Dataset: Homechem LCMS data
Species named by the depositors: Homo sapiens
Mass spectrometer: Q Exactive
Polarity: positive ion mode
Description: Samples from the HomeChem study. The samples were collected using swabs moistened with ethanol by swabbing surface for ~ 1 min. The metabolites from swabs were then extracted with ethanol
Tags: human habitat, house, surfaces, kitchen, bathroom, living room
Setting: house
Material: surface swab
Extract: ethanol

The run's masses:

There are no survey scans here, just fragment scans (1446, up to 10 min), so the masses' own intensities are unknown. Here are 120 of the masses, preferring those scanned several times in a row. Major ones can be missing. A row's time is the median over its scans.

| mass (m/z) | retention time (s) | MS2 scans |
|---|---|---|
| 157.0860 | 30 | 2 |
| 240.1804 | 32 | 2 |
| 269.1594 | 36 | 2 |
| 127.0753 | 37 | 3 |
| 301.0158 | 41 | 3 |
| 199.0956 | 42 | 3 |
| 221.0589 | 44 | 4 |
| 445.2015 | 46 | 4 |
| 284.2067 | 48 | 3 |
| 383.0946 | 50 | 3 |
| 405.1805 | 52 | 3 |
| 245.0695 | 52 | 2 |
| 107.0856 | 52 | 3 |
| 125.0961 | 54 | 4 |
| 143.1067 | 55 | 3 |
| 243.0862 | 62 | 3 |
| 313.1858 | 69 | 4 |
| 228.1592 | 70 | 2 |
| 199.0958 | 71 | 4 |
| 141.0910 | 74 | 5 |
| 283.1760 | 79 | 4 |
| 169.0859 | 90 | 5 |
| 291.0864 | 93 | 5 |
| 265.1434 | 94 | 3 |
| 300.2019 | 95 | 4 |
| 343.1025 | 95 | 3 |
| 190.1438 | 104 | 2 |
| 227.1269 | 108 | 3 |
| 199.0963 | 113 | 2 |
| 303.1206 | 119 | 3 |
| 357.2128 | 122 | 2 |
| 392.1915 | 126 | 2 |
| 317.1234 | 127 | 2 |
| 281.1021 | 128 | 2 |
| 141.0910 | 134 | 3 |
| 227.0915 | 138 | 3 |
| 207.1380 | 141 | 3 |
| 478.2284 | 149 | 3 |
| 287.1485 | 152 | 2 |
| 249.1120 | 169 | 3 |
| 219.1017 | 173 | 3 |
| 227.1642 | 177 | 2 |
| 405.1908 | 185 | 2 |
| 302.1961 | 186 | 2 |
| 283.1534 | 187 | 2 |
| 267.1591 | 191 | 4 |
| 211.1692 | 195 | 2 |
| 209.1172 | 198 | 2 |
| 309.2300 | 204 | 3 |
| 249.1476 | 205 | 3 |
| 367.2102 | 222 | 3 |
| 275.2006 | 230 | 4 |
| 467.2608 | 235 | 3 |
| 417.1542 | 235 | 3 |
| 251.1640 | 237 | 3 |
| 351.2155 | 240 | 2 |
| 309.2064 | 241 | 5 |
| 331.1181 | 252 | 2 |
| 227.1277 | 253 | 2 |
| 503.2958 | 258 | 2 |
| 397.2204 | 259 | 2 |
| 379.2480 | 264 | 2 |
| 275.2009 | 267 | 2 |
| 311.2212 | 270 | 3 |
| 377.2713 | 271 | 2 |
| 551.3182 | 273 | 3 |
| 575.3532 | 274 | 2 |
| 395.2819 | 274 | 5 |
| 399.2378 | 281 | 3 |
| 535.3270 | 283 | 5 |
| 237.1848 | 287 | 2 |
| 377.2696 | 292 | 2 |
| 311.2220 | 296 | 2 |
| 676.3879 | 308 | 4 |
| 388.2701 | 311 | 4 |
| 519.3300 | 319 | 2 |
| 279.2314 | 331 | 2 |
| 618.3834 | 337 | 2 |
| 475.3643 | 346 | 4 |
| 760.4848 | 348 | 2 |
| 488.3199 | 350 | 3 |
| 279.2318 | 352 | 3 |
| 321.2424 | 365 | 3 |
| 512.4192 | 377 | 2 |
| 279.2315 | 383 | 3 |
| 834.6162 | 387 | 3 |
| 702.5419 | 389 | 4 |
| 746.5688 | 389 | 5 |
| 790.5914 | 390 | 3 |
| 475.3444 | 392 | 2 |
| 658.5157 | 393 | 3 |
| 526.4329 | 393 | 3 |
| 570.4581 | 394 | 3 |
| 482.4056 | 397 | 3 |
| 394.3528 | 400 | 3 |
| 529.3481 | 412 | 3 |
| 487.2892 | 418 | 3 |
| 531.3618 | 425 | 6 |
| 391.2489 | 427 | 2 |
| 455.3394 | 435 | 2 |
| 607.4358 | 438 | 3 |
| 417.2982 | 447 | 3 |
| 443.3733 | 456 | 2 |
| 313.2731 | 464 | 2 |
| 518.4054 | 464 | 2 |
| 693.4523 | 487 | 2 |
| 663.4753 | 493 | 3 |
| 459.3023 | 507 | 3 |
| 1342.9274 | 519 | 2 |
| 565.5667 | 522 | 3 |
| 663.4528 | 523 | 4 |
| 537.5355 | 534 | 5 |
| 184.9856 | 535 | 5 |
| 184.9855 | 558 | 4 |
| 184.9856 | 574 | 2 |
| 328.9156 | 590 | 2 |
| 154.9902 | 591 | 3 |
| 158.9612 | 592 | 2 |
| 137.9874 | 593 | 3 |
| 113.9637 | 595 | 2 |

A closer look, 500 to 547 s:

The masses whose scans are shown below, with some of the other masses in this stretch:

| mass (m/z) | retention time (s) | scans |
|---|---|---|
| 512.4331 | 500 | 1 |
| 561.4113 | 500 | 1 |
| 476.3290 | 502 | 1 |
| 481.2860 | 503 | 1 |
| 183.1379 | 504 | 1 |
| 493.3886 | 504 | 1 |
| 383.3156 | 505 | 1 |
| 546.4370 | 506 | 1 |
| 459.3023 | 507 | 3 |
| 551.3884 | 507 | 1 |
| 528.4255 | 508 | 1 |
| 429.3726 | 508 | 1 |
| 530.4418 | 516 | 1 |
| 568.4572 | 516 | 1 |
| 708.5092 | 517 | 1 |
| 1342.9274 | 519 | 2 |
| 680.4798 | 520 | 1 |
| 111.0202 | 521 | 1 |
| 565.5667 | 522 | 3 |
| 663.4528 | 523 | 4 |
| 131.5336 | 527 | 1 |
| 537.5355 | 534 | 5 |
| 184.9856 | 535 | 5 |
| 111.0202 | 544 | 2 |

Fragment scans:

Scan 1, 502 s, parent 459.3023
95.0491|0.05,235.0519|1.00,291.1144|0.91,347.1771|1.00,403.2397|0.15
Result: Ion C28H44O3P+, likely [M+H]+ of C28H43O3P; structure open. Confidence 0.90.
Assigned peaks:
- 403.2397 C24H36O3P+
- 347.1771 C20H28O3P+
- 291.1144 C16H20O3P+
- 235.0519 C12H12O3P+
Possible structures for C28H43O3P [M+H]+ (probability):
- 49% bis(2,4-ditert-butylphenyl) hydrogen phosphite, CC(C)(C)c1ccc(OP(O)Oc2ccc(C(C)(C)C)cc2C(C)(C)C)c(C(C)(C)C)c1
- 3% bis(3,5-ditert-butylphenyl) hydrogen phosphite, CC(C)(C)c1cc(OP(O)Oc2cc(C(C)(C)C)cc(C(C)(C)C)c2)cc(C(C)(C)C)c1
- 3% bis(3,4-ditert-butylphenyl) hydrogen phosphite, CC(C)(C)c1ccc(OP(O)Oc2ccc(C(C)(C)C)c(C(C)(C)C)c2)cc1C(C)(C)C
- 45% none of these

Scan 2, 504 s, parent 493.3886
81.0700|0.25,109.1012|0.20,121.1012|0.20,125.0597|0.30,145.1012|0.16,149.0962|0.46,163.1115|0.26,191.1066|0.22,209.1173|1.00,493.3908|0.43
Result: Level 4: C30H53O5+.
Assigned peaks:
- 493.3908 C30H53O5+ precursor
- 209.1173 C12H17O3+
- 191.1066 C12H15O2+
- 163.1115 C11H15O+
- 149.0962 C10H13O+
- 145.1012 C11H13+
- 125.0597 C7H9O2+
- 121.1012 C9H13+
- 109.1012 C8H13+
- 81.0700 C6H9+

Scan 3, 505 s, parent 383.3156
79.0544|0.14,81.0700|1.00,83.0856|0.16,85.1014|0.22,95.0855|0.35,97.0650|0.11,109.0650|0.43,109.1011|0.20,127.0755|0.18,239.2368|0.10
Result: Best ion formula, uncertain: C23H43O4+. Confidence 0.72.
Assigned peaks:
- 239.2368 C16H31O+
- 127.0755 C7H11O2+
- 109.1011 C8H13+
- 109.0650 C7H9O+
- 97.0650 C6H9O+
- 95.0855 C7H11+
- 85.1014 C6H13+
- 83.0856 C6H11+
- 81.0700 C6H9+
- 79.0544 C6H7+

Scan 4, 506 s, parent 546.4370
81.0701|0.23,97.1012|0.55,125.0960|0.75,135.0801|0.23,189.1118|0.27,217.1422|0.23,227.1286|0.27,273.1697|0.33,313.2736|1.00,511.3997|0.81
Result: Ion C30H60NO7+, likely [M+NH4]+ of C30H56O7; structure open. Confidence 1.00. Likely class: Glycerolipids.
Assigned peaks:
- 511.3997 C30H55O6+
- 313.2736 C19H37O3+
- 273.1697 C14H25O5+
- 227.1286 C12H19O4+
- 189.1118 C9H17O4+
- 135.0801 C9H11O+
- 125.0960 C8H13O+
- 97.1012 C7H13+
- 81.0701 C6H9+
Possible structures for C30H56O7 [M+NH4]+ (probability):
- 6% CCCCCCCCCCCCCCCC(=O)OCC(CO)OC(=O)CCCCCCCC(=O)OCC (in silico)
- 6% CCCCCCCCCCCCCCCC(=O)OC(CO)COC(=O)CCCCCCCC(=O)OCC (in silico)
- 4% CCCCCCCCCCCCCCCC(=O)OCC(O)COC(=O)CCCCCCCC(=O)OCC (in silico)
- 84% none of these

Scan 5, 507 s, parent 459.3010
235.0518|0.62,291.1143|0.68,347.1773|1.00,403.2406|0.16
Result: Ion C28H44O3P+, likely [M+H]+ of C28H43O3P; structure open. Confidence 0.90.
Assigned peaks:
- 403.2406 C24H36O3P+
- 347.1773 C20H28O3P+
- 291.1143 C16H20O3P+
- 235.0518 C12H12O3P+
Possible structures for C28H43O3P [M+H]+ (probability):
- 49% bis(2,4-ditert-butylphenyl) hydrogen phosphite, CC(C)(C)c1ccc(OP(O)Oc2ccc(C(C)(C)C)cc2C(C)(C)C)c(C(C)(C)C)c1
- 3% bis(3,5-ditert-butylphenyl) hydrogen phosphite, CC(C)(C)c1cc(OP(O)Oc2cc(C(C)(C)C)cc(C(C)(C)C)c2)cc(C(C)(C)C)c1
- 3% bis(3,4-ditert-butylphenyl) hydrogen phosphite, CC(C)(C)c1ccc(OP(O)Oc2ccc(C(C)(C)C)c(C(C)(C)C)c2)cc1C(C)(C)C
- 45% none of these

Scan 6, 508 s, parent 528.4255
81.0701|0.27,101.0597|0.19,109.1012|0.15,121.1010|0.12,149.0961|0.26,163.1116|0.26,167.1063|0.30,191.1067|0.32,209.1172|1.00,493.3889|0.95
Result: The ion is C30H58NO6+. Confidence 0.98.
Assigned peaks:
- 493.3889 C30H53O5+
- 209.1172 C12H17O3+
- 191.1067 C12H15O2+
- 167.1063 C10H15O2+
- 163.1116 C11H15O+
- 149.0961 C10H13O+
- 121.1010 C9H13+
- 109.1012 C8H13+
- 101.0597 C5H9O2+
- 81.0701 C6H9+

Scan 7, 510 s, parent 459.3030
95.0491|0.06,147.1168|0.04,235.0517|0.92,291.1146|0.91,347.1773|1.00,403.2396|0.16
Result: Ion C28H44O3P+, likely [M+H]+ of C28H43O3P; structure open. Confidence 0.90.
Assigned peaks:
- 403.2396 C24H36O3P+
- 347.1773 C20H28O3P+
- 291.1146 C16H20O3P+
- 235.0517 C12H12O3P+
- 147.1168 C11H15+
Possible structures for C28H43O3P [M+H]+ (probability):
- 49% bis(2,4-ditert-butylphenyl) hydrogen phosphite, CC(C)(C)c1ccc(OP(O)Oc2ccc(C(C)(C)C)cc2C(C)(C)C)c(C(C)(C)C)c1
- 3% bis(3,5-ditert-butylphenyl) hydrogen phosphite, CC(C)(C)c1cc(OP(O)Oc2cc(C(C)(C)C)cc(C(C)(C)C)c2)cc(C(C)(C)C)c1
- 3% bis(3,4-ditert-butylphenyl) hydrogen phosphite, CC(C)(C)c1ccc(OP(O)Oc2ccc(C(C)(C)C)c(C(C)(C)C)c2)cc1C(C)(C)C
- 45% none of these

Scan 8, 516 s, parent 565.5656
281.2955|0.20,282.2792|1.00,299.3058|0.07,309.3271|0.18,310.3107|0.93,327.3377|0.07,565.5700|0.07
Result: [M+H]+ of C36H72N2O2; probably N-[2-(hexadecanoylamino)ethyl]octadecanamide, CCCCCCCCCCCCCCCCCC(=O)NCCNC(=O)CCCCCCCCCCCCCCC or a near isomer. Confidence 0.73.
Assigned peaks:
- 565.5700 C36H73N2O2+ precursor
- 327.3377 C20H43N2O+
- 310.3107 C20H40NO+
- 309.3271 C20H41N2+
- 299.3058 C18H39N2O+
- 282.2792 C18H36NO+
- 281.2955 C18H37N2+

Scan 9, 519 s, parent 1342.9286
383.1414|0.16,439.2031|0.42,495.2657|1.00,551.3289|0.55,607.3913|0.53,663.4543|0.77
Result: Best ion formula, uncertain: C84H130NO8P2+. Another ion of the same compound would help confirm this. Some main peaks are unassigned, so the spectrum may be mixed.

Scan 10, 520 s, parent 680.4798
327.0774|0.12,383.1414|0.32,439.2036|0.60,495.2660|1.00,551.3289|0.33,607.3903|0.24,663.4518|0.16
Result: [M+NH4]+ of C42H63O4P, probably Tris(2,4-di-tert-butylphenyl)phosphate, CC(C)(C)c1ccc(OP(=O)(Oc2ccc(C(C)(C)C)cc2C(C)(C)C)Oc2ccc(C(C)(C)C)cc2C(C)(C)C)c(C(C)(C)C)c1. Confidence 0.84.
Assigned peaks:
- 663.4518 C42H64O4P+
- 607.3903 C38H56O4P+
- 551.3289 C34H48O4P+
- 495.2660 C30H40O4P+
- 439.2036 C26H32O4P+
- 383.1414 C22H24O4P+
- 327.0774 C18H16O4P+
Possible structures for C42H63O4P [M+NH4]+ (probability):
- 84% Tris(2,4-di-tert-butylphenyl)phosphate, CC(C)(C)c1ccc(OP(=O)(Oc2ccc(C(C)(C)C)cc2C(C)(C)C)Oc2ccc(C(C)(C)C)cc2C(C)(C)C)c(C(C)(C)C)c1
- 16% none of these

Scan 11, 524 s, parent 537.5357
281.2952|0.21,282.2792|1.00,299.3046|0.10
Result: [M+H]+ of C34H68N2O2; probably N-[2-(hexadecanoylamino)ethyl]hexadecanamide, CCCCCCCCCCCCCCCC(=O)NCCNC(=O)CCCCCCCCCCCCCCC or a near isomer. Confidence 0.72. Likely class: Fatty Acyls.
Assigned peaks:
- 299.3046 C18H39N2O+
- 282.2792 C18H36NO+
- 281.2952 C18H37N2+

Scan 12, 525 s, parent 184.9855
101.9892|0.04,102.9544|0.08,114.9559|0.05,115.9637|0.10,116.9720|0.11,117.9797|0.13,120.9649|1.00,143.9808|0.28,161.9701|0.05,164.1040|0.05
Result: Reads as inorganic or metal-containing ion. Confidence 0.80.

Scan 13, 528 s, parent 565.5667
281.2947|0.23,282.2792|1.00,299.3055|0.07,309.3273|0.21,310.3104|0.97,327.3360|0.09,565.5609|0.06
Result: [M+H]+ of C36H72N2O2; probably N-[2-(hexadecanoylamino)ethyl]octadecanamide, CCCCCCCCCCCCCCCCCC(=O)NCCNC(=O)CCCCCCCCCCCCCCC or a near isomer. Confidence 0.73.
Assigned peaks:
- 565.5609 C36H73N2O2+ precursor
- 327.3360 C20H43N2O+
- 310.3104 C20H40NO+
- 309.3273 C20H41N2+
- 299.3055 C18H39N2O+
- 282.2792 C18H36NO+
- 281.2947 C18H37N2+

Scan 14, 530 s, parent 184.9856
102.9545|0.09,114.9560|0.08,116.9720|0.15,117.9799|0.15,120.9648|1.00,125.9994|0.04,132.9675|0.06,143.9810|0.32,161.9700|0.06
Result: Reads as inorganic or metal-containing ion. Confidence 0.80.

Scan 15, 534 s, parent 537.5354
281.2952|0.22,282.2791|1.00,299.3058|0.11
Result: [M+H]+ of C34H68N2O2; probably N-[2-(hexadecanoylamino)ethyl]hexadecanamide, CCCCCCCCCCCCCCCC(=O)NCCNC(=O)CCCCCCCCCCCCCCC or a near isomer. Confidence 0.73.
Assigned peaks:
- 299.3058 C18H39N2O+
- 282.2791 C18H36NO+
- 281.2952 C18H37N2+

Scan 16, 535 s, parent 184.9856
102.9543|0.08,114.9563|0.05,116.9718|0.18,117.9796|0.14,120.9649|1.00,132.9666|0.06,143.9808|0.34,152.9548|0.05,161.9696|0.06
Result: Reads as inorganic or metal-containing ion. Confidence 0.80.

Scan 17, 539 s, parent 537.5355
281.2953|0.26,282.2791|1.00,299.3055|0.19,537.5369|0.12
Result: [M+H]+ of C34H68N2O2; probably N-[2-(hexadecanoylamino)ethyl]hexadecanamide, CCCCCCCCCCCCCCCC(=O)NCCNC(=O)CCCCCCCCCCCCCCC or a near isomer. Confidence 0.73. Likely class: Fatty Acyls.
Assigned peaks:
- 537.5369 C34H69N2O2+ precursor
- 299.3055 C18H39N2O+
- 282.2791 C18H36NO+
- 281.2953 C18H37N2+

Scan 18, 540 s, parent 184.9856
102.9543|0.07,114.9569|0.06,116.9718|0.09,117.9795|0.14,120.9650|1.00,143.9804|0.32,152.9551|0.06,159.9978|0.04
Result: Reads as inorganic or metal-containing ion. Confidence 0.80.

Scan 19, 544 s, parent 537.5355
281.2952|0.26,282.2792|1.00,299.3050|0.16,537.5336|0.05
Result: [M+H]+ of C34H68N2O2; probably N-[2-(hexadecanoylamino)ethyl]hexadecanamide, CCCCCCCCCCCCCCCC(=O)NCCNC(=O)CCCCCCCCCCCCCCC or a near isomer. Confidence 0.72.
Assigned peaks:
- 537.5336 C34H69N2O2+ precursor
- 299.3050 C18H39N2O+
- 282.2792 C18H36NO+
- 281.2952 C18H37N2+

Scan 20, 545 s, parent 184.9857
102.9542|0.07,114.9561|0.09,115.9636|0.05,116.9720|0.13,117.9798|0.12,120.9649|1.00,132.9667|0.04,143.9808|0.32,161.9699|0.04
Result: Reads as inorganic or metal-containing ion. Confidence 0.80.

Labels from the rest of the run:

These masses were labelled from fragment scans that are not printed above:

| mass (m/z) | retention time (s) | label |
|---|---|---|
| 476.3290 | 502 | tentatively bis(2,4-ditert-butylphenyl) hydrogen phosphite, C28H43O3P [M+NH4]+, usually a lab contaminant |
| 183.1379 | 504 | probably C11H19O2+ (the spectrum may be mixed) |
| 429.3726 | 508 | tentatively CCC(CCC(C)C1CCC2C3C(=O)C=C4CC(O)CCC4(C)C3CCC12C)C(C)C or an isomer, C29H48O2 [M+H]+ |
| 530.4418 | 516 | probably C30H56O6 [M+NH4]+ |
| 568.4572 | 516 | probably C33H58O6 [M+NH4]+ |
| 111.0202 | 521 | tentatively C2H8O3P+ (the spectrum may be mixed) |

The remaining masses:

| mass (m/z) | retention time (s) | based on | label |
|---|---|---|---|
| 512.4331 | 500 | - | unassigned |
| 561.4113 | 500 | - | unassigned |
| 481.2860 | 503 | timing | probably [M+Na]+ of the molecule that gives 476.3290 (C28H43O3P), usually a lab contaminant |
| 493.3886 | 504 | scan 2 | C30H53O5+ |
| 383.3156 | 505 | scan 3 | tentatively C23H43O4+ |
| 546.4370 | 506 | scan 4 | probably C30H56O7 [M+NH4]+ |
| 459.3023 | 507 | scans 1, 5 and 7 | probably C28H43O3P [M+H]+ |
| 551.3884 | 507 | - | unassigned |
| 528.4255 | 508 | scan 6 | C30H58NO6+ |
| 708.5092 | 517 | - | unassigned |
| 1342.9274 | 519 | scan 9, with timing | probably [2M+NH4]+ of the molecule that gives 680.4798 (likely Tris(2,4-di-tert-butylphenyl)phosphate), usually a lab contaminant |
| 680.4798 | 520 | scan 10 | likely Tris(2,4-di-tert-butylphenyl)phosphate, C42H63O4P [M+NH4]+, usually a lab contaminant |
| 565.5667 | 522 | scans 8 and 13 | likely N-[2-(hexadecanoylamino)ethyl]octadecanamide or an isomer, C36H72N2O2 [M+H]+, usually a lab contaminant |
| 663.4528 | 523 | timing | probably [M+H]+ of the molecule that gives 680.4798 (likely Tris(2,4-di-tert-butylphenyl)phosphate), usually a lab contaminant |
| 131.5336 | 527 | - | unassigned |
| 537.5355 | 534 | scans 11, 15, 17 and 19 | likely N-[2-(hexadecanoylamino)ethyl]hexadecanamide or an isomer, C34H68N2O2 [M+H]+, usually a lab contaminant |
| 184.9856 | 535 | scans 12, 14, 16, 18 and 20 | probably an inorganic or metal-containing ion |
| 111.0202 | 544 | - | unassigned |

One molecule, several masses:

- At 502 s, 2 masses probably come from one molecule, tentatively bis(2,4-ditert-butylphenyl) hydrogen phosphite (C28H43O3P), usually a lab contaminant: 476.3290 [M+NH4]+ and 481.2860 [M+Na]+.
- At 520 s, 3 masses probably come from one molecule, likely Tris(2,4-di-tert-butylphenyl)phosphate (C42H63O4P), usually a lab contaminant: 680.4798 [M+NH4]+, 663.4528 [M+H]+ and 1342.9274 [2M+NH4]+.